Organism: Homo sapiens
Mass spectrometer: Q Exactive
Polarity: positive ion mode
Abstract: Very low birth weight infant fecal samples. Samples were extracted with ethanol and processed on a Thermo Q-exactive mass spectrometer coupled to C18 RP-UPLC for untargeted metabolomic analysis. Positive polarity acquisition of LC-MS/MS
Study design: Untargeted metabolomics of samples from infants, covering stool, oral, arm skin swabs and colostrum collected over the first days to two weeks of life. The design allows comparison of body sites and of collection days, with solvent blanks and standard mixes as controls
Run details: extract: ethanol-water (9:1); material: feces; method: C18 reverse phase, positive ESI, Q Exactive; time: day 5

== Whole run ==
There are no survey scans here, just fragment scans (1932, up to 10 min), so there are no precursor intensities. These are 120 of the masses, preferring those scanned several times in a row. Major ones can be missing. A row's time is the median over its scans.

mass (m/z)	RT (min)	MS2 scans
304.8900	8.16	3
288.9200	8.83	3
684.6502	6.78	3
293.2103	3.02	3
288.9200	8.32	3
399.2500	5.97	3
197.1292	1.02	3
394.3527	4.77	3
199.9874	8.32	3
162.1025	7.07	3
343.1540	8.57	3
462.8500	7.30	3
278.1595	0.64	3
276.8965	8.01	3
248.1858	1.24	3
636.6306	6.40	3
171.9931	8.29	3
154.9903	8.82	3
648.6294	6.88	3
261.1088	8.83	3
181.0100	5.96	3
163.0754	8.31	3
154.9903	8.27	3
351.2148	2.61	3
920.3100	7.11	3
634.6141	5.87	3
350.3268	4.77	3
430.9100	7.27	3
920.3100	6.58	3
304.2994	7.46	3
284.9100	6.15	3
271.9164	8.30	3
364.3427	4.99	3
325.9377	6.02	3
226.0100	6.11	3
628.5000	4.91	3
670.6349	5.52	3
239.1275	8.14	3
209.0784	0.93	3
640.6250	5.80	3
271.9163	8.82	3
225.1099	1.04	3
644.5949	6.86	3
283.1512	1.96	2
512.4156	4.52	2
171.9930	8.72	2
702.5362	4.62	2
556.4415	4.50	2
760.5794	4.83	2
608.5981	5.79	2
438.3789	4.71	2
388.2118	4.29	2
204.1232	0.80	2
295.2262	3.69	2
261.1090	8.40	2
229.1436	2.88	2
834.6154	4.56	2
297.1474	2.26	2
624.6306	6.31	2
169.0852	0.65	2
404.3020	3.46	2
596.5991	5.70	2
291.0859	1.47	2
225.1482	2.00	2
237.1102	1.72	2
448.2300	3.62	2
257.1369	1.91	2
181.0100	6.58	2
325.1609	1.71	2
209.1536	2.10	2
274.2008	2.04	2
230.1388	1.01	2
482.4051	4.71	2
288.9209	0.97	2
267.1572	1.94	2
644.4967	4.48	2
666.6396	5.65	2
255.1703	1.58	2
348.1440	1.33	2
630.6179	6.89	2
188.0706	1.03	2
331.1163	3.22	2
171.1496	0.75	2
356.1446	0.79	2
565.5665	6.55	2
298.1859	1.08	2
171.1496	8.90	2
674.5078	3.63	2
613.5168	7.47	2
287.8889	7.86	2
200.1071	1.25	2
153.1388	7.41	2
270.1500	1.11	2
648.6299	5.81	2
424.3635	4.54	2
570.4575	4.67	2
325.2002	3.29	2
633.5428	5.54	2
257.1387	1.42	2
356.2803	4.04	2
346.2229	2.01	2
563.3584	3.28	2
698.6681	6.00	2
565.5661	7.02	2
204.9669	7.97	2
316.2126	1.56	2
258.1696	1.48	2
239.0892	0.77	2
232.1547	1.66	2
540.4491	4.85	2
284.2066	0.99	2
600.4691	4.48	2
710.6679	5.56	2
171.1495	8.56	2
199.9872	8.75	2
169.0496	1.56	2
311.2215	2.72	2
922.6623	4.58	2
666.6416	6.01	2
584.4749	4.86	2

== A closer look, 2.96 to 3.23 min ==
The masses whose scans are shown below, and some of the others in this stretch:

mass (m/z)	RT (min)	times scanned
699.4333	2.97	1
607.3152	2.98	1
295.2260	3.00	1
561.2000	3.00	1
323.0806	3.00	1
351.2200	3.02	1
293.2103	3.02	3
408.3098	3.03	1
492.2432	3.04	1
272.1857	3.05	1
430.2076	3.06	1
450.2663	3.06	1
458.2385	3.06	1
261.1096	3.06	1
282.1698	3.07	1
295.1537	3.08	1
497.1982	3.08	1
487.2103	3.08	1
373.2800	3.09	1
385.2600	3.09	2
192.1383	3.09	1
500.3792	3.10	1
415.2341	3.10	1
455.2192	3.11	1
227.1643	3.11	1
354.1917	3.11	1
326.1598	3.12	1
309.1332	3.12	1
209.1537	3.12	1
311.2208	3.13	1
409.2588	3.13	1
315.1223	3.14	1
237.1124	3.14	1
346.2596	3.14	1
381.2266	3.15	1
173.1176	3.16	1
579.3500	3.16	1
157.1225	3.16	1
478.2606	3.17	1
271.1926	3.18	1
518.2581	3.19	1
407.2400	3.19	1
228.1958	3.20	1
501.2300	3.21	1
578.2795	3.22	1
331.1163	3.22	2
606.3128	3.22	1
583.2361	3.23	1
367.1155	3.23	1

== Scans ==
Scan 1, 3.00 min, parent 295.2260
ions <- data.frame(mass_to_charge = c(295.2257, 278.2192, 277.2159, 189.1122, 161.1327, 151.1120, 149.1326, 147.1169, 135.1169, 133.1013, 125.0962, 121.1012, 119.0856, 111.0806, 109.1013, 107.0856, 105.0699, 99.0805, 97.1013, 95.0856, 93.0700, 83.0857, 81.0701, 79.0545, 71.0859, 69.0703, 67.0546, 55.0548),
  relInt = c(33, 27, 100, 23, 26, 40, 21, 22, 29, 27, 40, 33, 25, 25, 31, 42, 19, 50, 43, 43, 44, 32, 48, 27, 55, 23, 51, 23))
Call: Composition C18H31O3+; not identified further. May be an in-source fragment. Confidence 1.00.
Peak formulas, by exact mass:
  55.0548 C4H7+
  67.0546 C5H7+
  69.0703 C5H9+
  71.0859 C5H11+
  79.0545 C6H7+
  81.0701 C6H9+
  83.0857 C6H11+
  93.0700 C7H9+
  95.0856 C7H11+
  97.1013 C7H13+
  99.0805 C6H11O+
  105.0699 C8H9+
  107.0856 C8H11+
  109.1013 C8H13+
  111.0806 C7H11O+
  119.0856 C9H11+
  121.1012 C9H13+
  125.0962 C8H13O+
  133.1013 C10H13+
  135.1169 C10H15+
  147.1169 C11H15+
  149.1326 C11H17+
  151.1120 C10H15O+
  161.1327 C12H17+
  277.2159 C18H29O2+ (H2O lost)
  295.2257 C18H31O3+ (precursor)

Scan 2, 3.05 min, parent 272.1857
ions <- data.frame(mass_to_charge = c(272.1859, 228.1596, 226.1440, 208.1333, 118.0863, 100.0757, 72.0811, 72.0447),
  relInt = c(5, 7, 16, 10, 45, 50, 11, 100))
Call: Composition C14H26NO4+; not identified further. Confidence 0.98.
Peak formulas, by exact mass:
  72.0447 C3H6NO+
  72.0811 C4H10N+
  100.0757 C5H10NO+
  118.0863 C5H12NO2+
  208.1333 C12H18NO2+
  226.1440 C12H20NO3+ (C2H6O lost)
  228.1596 C12H22NO3+ (C2H4O lost)
  272.1859 C14H26NO4+ (precursor)

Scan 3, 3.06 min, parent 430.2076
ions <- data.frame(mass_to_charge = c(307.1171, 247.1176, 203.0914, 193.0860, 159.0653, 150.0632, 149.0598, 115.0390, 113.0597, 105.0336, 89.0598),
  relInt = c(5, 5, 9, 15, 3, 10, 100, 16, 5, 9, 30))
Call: C20H32NO9+; most likely C20H28O9 as [M+NH4]+. No structure assigned. Confidence 0.96. Likely class: Benzene and substituted derivatives.
Peak formulas, by exact mass:
  89.0598 C4H9O2+
  105.0336 C7H5O+
  113.0597 C6H9O2+
  115.0390 C5H7O3+
  149.0598 C9H9O2+
  193.0860 C11H13O3+
  203.0914 C9H15O5+
  247.1176 C11H19O6+
Possible structures for C20H28O9 [M+NH4]+ (probability):
  O=C(CCCC(=O)OCCOCCOC(=O)c1ccccc1)OCCOCCO (in silico) (0.12)
  not listed (0.88)

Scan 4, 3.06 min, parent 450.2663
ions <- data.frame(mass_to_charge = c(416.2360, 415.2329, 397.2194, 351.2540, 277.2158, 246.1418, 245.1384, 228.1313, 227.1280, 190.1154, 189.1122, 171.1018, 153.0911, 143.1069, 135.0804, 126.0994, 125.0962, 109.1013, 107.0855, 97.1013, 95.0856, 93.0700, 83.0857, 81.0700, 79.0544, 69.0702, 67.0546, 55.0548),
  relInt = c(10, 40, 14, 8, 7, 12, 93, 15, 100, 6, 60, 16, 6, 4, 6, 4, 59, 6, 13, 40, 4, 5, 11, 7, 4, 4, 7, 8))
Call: Ion formula probably C21H40NO9+.
Peak formulas, by exact mass:
  55.0548 C4H7+
  67.0546 C5H7+
  69.0702 C5H9+
  81.0700 C6H9+
  83.0857 C6H11+
  93.0700 C7H9+
  97.1013 C7H13+
  107.0855 C8H11+
  109.1013 C8H13+
  125.0962 C8H13O+
  135.0804 C9H11O+
  143.1069 C8H15O2+
  153.0911 C9H13O2+
  171.1018 C9H15O3+
  189.1122 C9H17O4+
  227.1280 C12H19O4+
  245.1384 C12H21O5+
  277.2158 C18H29O2+
  397.2194 C21H33O7+ (2 H2O + NH3 lost)
  415.2329 C21H35O8+ (H2O + NH3 lost)

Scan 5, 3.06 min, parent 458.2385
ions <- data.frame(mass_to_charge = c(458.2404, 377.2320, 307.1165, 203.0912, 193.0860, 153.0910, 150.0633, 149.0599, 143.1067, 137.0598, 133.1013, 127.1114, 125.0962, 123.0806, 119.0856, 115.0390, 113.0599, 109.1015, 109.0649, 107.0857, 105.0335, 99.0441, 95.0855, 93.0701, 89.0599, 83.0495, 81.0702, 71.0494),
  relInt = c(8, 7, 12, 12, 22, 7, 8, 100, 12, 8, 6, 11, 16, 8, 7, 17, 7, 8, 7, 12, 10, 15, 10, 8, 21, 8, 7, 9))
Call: C22H36NO9+; most likely C22H32O9 as [M+NH4]+. No structure assigned. Confidence 0.92.
Peak formulas, by exact mass:
  71.0494 C4H7O+
  81.0702 C6H9+
  83.0495 C5H7O+
  89.0599 C4H9O2+
  93.0701 C7H9+
  95.0855 C7H11+
  99.0441 C5H7O2+
  105.0335 C7H5O+
  107.0857 C8H11+
  109.0649 C7H9O+
  109.1015 C8H13+
  113.0599 C6H9O2+
  115.0390 C5H7O3+
  119.0856 C9H11+
  123.0806 C8H11O+
  125.0962 C8H13O+
  127.1114 C8H15O+
  133.1013 C10H13+
  137.0598 C8H9O2+
  143.1067 C8H15O2+
  149.0599 C9H9O2+
  153.0910 C9H13O2+
  193.0860 C11H13O3+
  203.0912 C9H15O5+
  458.2404 C22H36NO9+ (precursor)

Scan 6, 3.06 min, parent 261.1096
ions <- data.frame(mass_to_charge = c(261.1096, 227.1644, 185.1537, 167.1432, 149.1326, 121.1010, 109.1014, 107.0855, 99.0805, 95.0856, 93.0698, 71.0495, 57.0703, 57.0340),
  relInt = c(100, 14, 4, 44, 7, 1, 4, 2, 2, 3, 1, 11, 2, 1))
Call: Composition C13H18NaO4+; not identified further. Another ion of the same compound would help confirm this.

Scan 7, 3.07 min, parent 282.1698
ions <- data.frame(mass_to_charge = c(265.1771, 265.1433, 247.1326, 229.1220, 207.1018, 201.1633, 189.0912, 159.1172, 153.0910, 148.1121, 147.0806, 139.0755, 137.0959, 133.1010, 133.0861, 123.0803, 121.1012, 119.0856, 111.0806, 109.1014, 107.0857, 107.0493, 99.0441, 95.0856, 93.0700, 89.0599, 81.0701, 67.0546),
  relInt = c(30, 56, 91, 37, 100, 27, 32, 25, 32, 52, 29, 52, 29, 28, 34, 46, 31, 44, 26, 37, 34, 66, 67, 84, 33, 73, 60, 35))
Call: Composition C15H24NO4+; not identified further. Confidence 1.00.
Peak formulas, by exact mass:
  67.0546 C5H7+
  81.0701 C6H9+
  93.0700 C7H9+
  95.0856 C7H11+
  99.0441 C5H7O2+
  107.0493 C7H7O+
  107.0857 C8H11+
  109.1014 C8H13+
  111.0806 C7H11O+
  119.0856 C9H11+
  121.1012 C9H13+
  123.0803 C8H11O+
  133.1010 C10H13+
  137.0959 C9H13O+
  139.0755 C8H11O2+
  147.0806 C10H11O+
  153.0910 C9H13O2+
  159.1172 C12H15+
  189.0912 C12H13O2+
  207.1018 C12H15O3+ (C3H9NO lost)
  229.1220 C15H17O2+ (2 H2O + NH3 lost)
  247.1326 C15H19O3+ (H2O + NH3 lost)
  265.1433 C15H21O4+ (NH3 lost)

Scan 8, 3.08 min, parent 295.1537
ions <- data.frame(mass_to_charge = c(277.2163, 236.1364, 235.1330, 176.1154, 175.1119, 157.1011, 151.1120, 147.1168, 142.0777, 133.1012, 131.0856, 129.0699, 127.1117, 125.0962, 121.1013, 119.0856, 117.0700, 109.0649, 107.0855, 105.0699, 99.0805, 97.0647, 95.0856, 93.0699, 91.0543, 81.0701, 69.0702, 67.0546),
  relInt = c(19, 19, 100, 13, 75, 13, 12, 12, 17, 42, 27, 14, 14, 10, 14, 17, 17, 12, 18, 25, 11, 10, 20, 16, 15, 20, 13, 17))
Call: C16H23O5+; most likely C16H22O5 as [M+H]+. No structure assigned. Confidence 0.96.
Peak formulas, by exact mass:
  67.0546 C5H7+
  69.0702 C5H9+
  81.0701 C6H9+
  91.0543 C7H7+
  93.0699 C7H9+
  95.0856 C7H11+
  97.0647 C6H9O+
  99.0805 C6H11O+
  105.0699 C8H9+
  107.0855 C8H11+
  109.0649 C7H9O+
  117.0700 C9H9+
  119.0856 C9H11+
  121.1013 C9H13+
  125.0962 C8H13O+
  127.1117 C8H15O+
  129.0699 C10H9+
  131.0856 C10H11+
  133.1012 C10H13+
  142.0777 C11H10+•
  147.1168 C11H15+
  151.1120 C10H15O+
  157.1011 C12H13+
  175.1119 C12H15O+
  235.1330 C14H19O3+ (C2H4O2 lost)

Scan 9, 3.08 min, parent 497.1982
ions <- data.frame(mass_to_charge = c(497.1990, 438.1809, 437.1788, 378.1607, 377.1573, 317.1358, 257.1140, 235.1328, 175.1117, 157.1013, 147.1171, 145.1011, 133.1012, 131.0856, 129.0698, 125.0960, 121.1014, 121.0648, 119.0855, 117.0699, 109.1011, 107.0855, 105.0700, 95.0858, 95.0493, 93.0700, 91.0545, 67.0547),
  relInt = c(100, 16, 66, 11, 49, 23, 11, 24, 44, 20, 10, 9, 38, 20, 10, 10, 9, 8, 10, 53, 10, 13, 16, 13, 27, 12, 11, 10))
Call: C22H34NaO11+; most likely C22H34O11 as [M+Na]+. No structure assigned. Confidence 0.96.
Peak formulas, by exact mass:
  67.0547 C5H7+
  91.0545 C7H7+
  93.0700 C7H9+
  95.0493 C6H7O+
  95.0858 C7H11+
  105.0700 C8H9+
  107.0855 C8H11+
  109.1011 C8H13+
  117.0699 C9H9+
  119.0855 C9H11+
  121.0648 C8H9O+
  121.1014 C9H13+
  125.0960 C8H13O+
  129.0698 C10H9+
  131.0856 C10H11+
  133.1012 C10H13+
  145.1011 C11H13+
  147.1171 C11H15+
  157.1013 C12H13+
  175.1117 C12H15O+
  235.1328 C14H19O3+
  257.1140 C14H18NaO3+
  317.1358 C16H22NaO5+
  437.1788 C20H30NaO9+ (C2H4O2 lost)
  497.1990 C22H34NaO11+ (precursor)

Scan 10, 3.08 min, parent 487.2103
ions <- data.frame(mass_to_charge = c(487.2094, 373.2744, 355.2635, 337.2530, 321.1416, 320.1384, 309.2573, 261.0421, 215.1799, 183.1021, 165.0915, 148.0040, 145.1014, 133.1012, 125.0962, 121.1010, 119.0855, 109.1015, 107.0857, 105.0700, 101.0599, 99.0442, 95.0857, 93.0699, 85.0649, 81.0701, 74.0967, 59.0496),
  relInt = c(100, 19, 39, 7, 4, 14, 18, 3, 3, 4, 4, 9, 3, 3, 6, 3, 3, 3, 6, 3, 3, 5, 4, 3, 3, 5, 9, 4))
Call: Low-mass fragments fit 145.1014 C11H13+, 133.1012 C10H13+, 121.1010 C9H13+, 119.0855 C9H11+, 109.1015 C8H13+, 107.0857 C8H11+, 105.0700 C8H9+, 95.0857 C7H11+, 93.0699 C7H9+, 81.0701 C6H9+, 74.0967 C4H12N+, 59.0496 C3H7O+.

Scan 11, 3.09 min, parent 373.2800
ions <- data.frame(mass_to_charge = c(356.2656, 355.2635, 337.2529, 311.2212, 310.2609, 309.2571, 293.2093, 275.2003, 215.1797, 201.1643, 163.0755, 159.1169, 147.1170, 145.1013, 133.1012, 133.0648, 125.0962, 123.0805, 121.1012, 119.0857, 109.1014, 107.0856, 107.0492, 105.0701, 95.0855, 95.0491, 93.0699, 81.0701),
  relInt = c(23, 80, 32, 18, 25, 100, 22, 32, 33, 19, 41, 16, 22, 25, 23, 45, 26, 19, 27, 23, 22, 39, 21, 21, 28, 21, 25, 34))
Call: Low-mass fragments fit 159.1169 C12H15+, 147.1170 C11H15+, 145.1013 C11H13+, 133.1012 C10H13+, 121.1012 C9H13+, 119.0857 C9H11+, 109.1014 C8H13+, 107.0856 C8H11+, 105.0701 C8H9+, 95.0855 C7H11+, 93.0699 C7H9+, 81.0701 C6H9+.

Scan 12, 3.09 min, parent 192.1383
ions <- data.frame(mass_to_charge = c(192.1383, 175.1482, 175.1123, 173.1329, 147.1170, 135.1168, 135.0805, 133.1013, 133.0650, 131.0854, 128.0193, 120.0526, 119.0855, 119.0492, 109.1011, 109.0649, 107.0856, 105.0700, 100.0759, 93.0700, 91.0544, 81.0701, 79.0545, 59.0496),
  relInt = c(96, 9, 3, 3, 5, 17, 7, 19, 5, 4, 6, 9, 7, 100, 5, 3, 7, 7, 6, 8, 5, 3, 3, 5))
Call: Composition C12H18NO+; not identified further. Confidence 1.00.
Peak formulas, by exact mass:
  59.0496 C3H7O+
  91.0544 C7H7+
  93.0700 C7H9+ (C5H9NO lost)
  100.0759 C5H10NO+ (C7H8 lost)
  105.0700 C8H9+ (C4H9NO lost)
  107.0856 C8H11+ (C4H7NO lost)
  109.1011 C8H13+ (C4H5NO lost)
  119.0492 C8H7O+ (C4H11N lost)
  119.0855 C9H11+ (C3H7NO lost)
  131.0854 C10H11+ (C2H7NO lost)
  133.0650 C9H9O+ (C3H9N lost)
  133.1013 C10H13+ (C2H5NO lost)
  135.0805 C9H11O+ (C3H7N lost)
  135.1168 C10H15+ (C2H3NO lost)
  147.1170 C11H15+ (CH3NO lost)
  192.1383 C12H18NO+ (precursor)

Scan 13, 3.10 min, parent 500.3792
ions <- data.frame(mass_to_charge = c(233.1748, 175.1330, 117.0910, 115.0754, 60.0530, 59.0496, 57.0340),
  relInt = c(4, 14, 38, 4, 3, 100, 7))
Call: Likely PPG (8), CC(O)COC(C)COC(C)COC(C)COC(C)COC(C)COC(C)COC(C)CO (C24H50O9, [M+NH4]+). Confidence 0.72. Likely class: Organooxygen compounds.
Peak formulas, by exact mass:
  57.0340 C3H5O+
  59.0496 C3H7O+
  117.0910 C6H13O2+
  175.1330 C9H19O3+
  233.1748 C12H25O4+
Possible structures for C24H50O9 [M+NH4]+ (probability):
  PPG (8), CC(O)COC(C)COC(C)COC(C)COC(C)COC(C)COC(C)COC(C)CO (0.72)
  CC(O)COC(C)COC(C)COC(C)COCC(C)OCC(C)OCC(C)OCC(C)O (0.06)
  not listed (0.22)

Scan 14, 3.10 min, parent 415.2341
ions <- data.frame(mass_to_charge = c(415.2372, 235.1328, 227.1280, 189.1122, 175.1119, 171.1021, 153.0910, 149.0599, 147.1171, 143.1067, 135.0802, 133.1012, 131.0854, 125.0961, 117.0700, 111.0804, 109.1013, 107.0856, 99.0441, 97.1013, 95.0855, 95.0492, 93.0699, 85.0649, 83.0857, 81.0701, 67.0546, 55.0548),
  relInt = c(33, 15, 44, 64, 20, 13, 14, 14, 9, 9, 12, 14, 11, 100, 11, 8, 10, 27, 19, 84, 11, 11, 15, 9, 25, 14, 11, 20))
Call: Composition C21H35O8+; not identified further. Confidence 0.94.
Peak formulas, by exact mass:
  55.0548 C4H7+
  67.0546 C5H7+
  81.0701 C6H9+
  83.0857 C6H11+
  85.0649 C5H9O+
  93.0699 C7H9+
  95.0492 C6H7O+
  95.0855 C7H11+
  97.1013 C7H13+
  99.0441 C5H7O2+
  107.0856 C8H11+
  109.1013 C8H13+
  111.0804 C7H11O+
  117.0700 C9H9+
  125.0961 C8H13O+
  131.0854 C10H11+
  133.1012 C10H13+
  135.0802 C9H11O+
  143.1067 C8H15O2+
  147.1171 C11H15+
  149.0599 C9H9O2+
  153.0910 C9H13O2+
  171.1021 C9H15O3+
  175.1119 C12H15O+
  189.1122 C9H17O4+
  227.1280 C12H19O4+
  235.1328 C14H19O3+
  415.2372 C21H35O8+ (precursor)

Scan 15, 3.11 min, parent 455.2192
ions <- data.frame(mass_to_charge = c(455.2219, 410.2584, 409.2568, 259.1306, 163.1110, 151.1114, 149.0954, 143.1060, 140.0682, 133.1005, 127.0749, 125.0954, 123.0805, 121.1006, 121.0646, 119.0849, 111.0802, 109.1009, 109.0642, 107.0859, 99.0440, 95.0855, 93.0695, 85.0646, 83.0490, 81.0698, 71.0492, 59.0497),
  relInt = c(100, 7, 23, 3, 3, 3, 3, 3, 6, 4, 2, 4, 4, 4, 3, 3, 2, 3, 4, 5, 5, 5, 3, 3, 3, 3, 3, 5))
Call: Low-mass fragments fit 109.1009 C8H13+, 107.0859 C8H11+, 95.0855 C7H11+, 93.0695 C7H9+, 81.0698 C6H9+, 59.0497 C3H7O+.

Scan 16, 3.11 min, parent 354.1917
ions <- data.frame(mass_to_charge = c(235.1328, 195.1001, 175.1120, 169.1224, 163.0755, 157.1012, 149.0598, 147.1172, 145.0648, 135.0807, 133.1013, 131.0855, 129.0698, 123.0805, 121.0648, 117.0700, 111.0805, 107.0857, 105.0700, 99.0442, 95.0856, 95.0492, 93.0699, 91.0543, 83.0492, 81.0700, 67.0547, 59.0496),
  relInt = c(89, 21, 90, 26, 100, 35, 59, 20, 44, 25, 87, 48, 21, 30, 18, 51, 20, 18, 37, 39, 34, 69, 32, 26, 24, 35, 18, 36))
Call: Ion formula probably C16H29NNaO6+. Another ion of the same compound would help confirm this. Confidence 0.65.
Peak formulas, by exact mass:
  59.0496 C3H7O+
  67.0547 C5H7+
  81.0700 C6H9+
  83.0492 C5H7O+
  91.0543 C7H7+
  93.0699 C7H9+
  95.0492 C6H7O+
  95.0856 C7H11+
  99.0442 C5H7O2+
  105.0700 C8H9+
  107.0857 C8H11+
  111.0805 C7H11O+
  117.0700 C9H9+
  121.0648 C8H9O+
  123.0805 C8H11O+
  129.0698 C10H9+
  131.0855 C10H11+
  133.1013 C10H13+
  135.0807 C9H11O+
  145.0648 C10H9O+
  147.1172 C11H15+
  149.0598 C9H9O2+
  157.1012 C12H13+
  163.0755 C10H11O2+
  169.1224 C10H17O2+
  175.1120 C12H15O+
  195.1001 C9H16NaO3+
  235.1328 C14H19O3+

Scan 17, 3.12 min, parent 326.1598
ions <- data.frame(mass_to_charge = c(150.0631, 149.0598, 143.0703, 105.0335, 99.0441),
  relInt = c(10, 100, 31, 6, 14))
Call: C16H24NO6+; most likely C16H20O6 as [M+NH4]+. No structure assigned. Confidence 0.99. Likely class: Benzene and substituted derivatives.
Peak formulas, by exact mass:
  99.0441 C5H7O2+
  105.0335 C7H5O+
  143.0703 C7H11O3+
  149.0598 C9H9O2+
Possible structures for C16H20O6 [M+NH4]+ (probability):
  CC(=O)CCC(=O)OCCOCCOC(=O)c1ccccc1 (in silico) (0.20)
  not listed (0.80)

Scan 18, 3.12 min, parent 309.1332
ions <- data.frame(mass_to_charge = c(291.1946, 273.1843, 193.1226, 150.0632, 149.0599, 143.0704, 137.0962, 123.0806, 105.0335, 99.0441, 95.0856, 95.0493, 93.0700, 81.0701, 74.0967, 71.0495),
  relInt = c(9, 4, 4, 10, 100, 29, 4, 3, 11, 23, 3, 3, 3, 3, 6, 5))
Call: Elutes with scan 17, and the two masses fit one molecule, C16H20O6, as [M+NH4]+ there and [M+H]+ here. That would make the ion C16H21O6+.
Peak formulas, by exact mass:
  71.0495 C4H7O+
  99.0441 C5H7O2+
  105.0335 C7H5O+
  143.0704 C7H11O3+
  149.0599 C9H9O2+
Possible structures for C16H20O6 [M+H]+ (probability):
  CC(=O)CCC(=O)OCCOCCOC(=O)c1ccccc1 (in silico) (0.21)
  not listed (0.79)

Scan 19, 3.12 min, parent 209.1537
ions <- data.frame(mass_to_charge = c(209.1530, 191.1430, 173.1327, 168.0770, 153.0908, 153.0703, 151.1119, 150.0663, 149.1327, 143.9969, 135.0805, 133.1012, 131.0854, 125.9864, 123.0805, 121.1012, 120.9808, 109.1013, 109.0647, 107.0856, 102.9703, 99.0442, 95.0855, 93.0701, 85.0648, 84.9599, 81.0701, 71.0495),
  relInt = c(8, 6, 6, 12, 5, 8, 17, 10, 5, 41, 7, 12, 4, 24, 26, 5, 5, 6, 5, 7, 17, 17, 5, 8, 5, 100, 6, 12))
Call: C13H21O2+; most likely C13H20O2 as [M+H]+. No structure assigned. Much of the strong signal is not assigned to this ion.

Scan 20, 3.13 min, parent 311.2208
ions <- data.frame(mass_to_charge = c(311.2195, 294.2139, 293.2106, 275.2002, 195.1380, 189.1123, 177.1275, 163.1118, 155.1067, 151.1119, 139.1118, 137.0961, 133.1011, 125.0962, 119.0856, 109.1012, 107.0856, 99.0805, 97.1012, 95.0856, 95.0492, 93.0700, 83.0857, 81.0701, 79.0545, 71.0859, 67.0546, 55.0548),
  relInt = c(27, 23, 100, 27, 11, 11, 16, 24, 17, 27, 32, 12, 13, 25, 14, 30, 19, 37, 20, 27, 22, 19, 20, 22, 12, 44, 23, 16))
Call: Composition C18H31O4+; not identified further. Confidence 1.00.
Peak formulas, by exact mass:
  55.0548 C4H7+
  67.0546 C5H7+
  71.0859 C5H11+
  79.0545 C6H7+
  81.0701 C6H9+
  83.0857 C6H11+
  93.0700 C7H9+
  95.0492 C6H7O+
  95.0856 C7H11+
  97.1012 C7H13+
  99.0805 C6H11O+
  107.0856 C8H11+
  109.1012 C8H13+
  119.0856 C9H11+
  125.0962 C8H13O+
  133.1011 C10H13+
  137.0961 C9H13O+
  139.1118 C9H15O+
  151.1119 C10H15O+
  155.1067 C9H15O2+
  163.1118 C11H15O+
  177.1275 C12H17O+
  189.1123 C9H17O4+
  195.1380 C12H19O2+
  275.2002 C18H27O2+ (2 H2O lost)
  293.2106 C18H29O3+ (H2O lost)
  311.2195 C18H31O4+ (precursor)

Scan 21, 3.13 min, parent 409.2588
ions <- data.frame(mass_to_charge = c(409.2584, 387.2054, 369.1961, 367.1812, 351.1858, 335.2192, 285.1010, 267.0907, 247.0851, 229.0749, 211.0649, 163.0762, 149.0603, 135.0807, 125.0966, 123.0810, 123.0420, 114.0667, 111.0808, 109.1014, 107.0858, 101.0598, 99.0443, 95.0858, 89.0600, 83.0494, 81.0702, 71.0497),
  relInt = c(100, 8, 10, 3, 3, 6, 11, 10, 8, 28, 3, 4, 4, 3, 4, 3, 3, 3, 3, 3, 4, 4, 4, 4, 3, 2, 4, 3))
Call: Low-mass fragments fit 109.1014 C8H13+, 107.0858 C8H11+, 95.0858 C7H11+, 89.0600 C4H9O2+, 81.0702 C6H9+.

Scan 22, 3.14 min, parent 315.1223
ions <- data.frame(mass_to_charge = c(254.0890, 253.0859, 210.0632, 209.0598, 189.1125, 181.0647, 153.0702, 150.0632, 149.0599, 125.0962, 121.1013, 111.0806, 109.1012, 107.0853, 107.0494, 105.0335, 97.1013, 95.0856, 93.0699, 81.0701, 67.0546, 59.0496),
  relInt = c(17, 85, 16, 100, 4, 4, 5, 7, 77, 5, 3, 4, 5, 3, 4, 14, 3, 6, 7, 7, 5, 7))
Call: [M+H]+ of C18H18O5; a weak lead is Diethylene glycol dibenzoate, O=C(OCCOCCOC(=O)c1ccccc1)c1ccccc1 or something close to it. Confidence 0.54.
Peak formulas, by exact mass:
  59.0496 C3H7O+
  67.0546 C5H7+
  81.0701 C6H9+
  93.0699 C7H9+
  95.0856 C7H11+
  105.0335 C7H5O+
  109.1012 C8H13+
  111.0806 C7H11O+
  125.0962 C8H13O+
  149.0599 C9H9O2+
  153.0702 C12H9+
  209.0598 C14H9O2+
  253.0859 C16H13O3+ (C2H6O2 lost)

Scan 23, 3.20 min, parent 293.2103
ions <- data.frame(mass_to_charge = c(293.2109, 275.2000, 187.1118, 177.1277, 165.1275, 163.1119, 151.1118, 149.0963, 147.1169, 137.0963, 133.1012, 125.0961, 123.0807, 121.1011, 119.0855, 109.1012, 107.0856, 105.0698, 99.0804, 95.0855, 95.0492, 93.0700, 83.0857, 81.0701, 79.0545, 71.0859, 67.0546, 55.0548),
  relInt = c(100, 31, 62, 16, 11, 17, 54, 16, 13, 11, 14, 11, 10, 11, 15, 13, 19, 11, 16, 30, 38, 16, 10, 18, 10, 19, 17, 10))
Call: Composition C18H29O3+; not identified further. Confidence 1.00.
Peak formulas, by exact mass:
  55.0548 C4H7+
  67.0546 C5H7+
  71.0859 C5H11+
  79.0545 C6H7+
  81.0701 C6H9+
  83.0857 C6H11+
  93.0700 C7H9+
  95.0492 C6H7O+
  95.0855 C7H11+
  99.0804 C6H11O+
  105.0698 C8H9+
  107.0856 C8H11+
  109.1012 C8H13+
  119.0855 C9H11+
  121.1011 C9H13+
  123.0807 C8H11O+
  125.0961 C8H13O+
  133.1012 C10H13+
  137.0963 C9H13O+
  147.1169 C11H15+
  149.0963 C10H13O+
  151.1118 C10H15O+
  163.1119 C11H15O+
  165.1275 C11H17O+
  177.1277 C12H17O+
  275.2000 C18H27O2+ (H2O lost)
  293.2109 C18H29O3+ (precursor)

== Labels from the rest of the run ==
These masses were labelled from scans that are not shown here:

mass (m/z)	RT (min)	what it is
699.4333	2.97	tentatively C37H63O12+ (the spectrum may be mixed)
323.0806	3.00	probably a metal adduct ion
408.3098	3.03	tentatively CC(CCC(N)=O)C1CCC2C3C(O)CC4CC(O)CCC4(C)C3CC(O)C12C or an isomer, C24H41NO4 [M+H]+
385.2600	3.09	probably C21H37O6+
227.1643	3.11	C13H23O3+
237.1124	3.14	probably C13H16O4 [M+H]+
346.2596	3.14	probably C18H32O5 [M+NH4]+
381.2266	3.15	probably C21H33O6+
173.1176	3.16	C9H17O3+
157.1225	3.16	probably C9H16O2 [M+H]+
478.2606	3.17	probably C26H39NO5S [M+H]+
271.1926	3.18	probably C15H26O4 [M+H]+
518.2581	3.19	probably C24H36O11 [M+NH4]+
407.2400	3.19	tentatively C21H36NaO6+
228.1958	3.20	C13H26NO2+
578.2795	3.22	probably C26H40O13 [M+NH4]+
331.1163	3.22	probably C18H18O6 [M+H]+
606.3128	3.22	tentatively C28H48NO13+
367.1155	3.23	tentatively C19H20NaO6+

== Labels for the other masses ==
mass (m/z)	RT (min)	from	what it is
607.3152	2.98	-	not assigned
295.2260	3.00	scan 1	C18H31O3+
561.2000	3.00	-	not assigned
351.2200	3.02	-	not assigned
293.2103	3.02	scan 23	C18H29O3+
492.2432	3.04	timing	probably [M+NH4]+ of the molecule that gives 497.1982 (C22H34O11)
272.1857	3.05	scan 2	C14H26NO4+
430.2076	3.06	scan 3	probably C20H28O9 [M+NH4]+
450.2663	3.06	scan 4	tentatively C21H40NO9+
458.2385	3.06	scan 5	probably C22H32O9 [M+NH4]+
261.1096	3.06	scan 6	probably C13H18NaO4+
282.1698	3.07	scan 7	C15H24NO4+
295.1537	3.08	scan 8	probably C16H22O5 [M+H]+
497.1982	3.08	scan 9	probably C22H34O11 [M+Na]+
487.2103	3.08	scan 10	not assigned
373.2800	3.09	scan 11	not assigned
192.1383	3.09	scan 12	C12H18NO+
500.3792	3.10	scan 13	likely PPG (8), C24H50O9 [M+NH4]+, usually a lab contaminant
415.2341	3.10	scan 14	C21H35O8+
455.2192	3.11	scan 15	not assigned
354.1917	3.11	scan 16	tentatively C16H29NNaO6+
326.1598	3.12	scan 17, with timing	probably [M+NH4]+ of the molecule that gives 309.1332 (C16H20O6)
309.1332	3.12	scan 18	probably C16H20O6 [M+H]+
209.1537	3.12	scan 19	probably C13H20O2 [M+H]+ (the spectrum may be mixed)
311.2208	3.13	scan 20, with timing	probably [M+H-H2O]+ of the molecule that gives 346.2596 (C18H32O5)
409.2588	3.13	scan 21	not assigned
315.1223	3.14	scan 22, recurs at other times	tentatively Diethylene glycol dibenzoate or an isomer, C18H18O5 [M+H]+, usually a lab contaminant (perhaps background, or a peak's tail)
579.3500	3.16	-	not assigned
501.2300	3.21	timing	probably [M+H]+ of the molecule that gives 518.2581 (C24H36O11)
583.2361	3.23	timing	probably [M+Na]+ of the molecule that gives 578.2795 (C26H40O13)

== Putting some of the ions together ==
- At 3.08 min, 2 masses probably come from one molecule, C22H34O11: 497.1982 [M+Na]+ and 492.2432 [M+NH4]+.
- At 3.12 min, 2 masses probably come from one molecule, C16H20O6: 309.1332 [M+H]+ and 326.1598 [M+NH4]+.
- At 3.14 min, 2 masses probably come from one molecule, C18H32O5: 346.2596 [M+NH4]+ and 311.2208 [M+H-H2O]+.
- At 3.19 min, 2 masses probably come from one molecule, C24H36O11: 518.2581 [M+NH4]+ and 501.2300 [M+H]+.
- At 3.22 min, 2 masses probably come from one molecule, C26H40O13: 578.2795 [M+NH4]+ and 583.2361 [M+Na]+.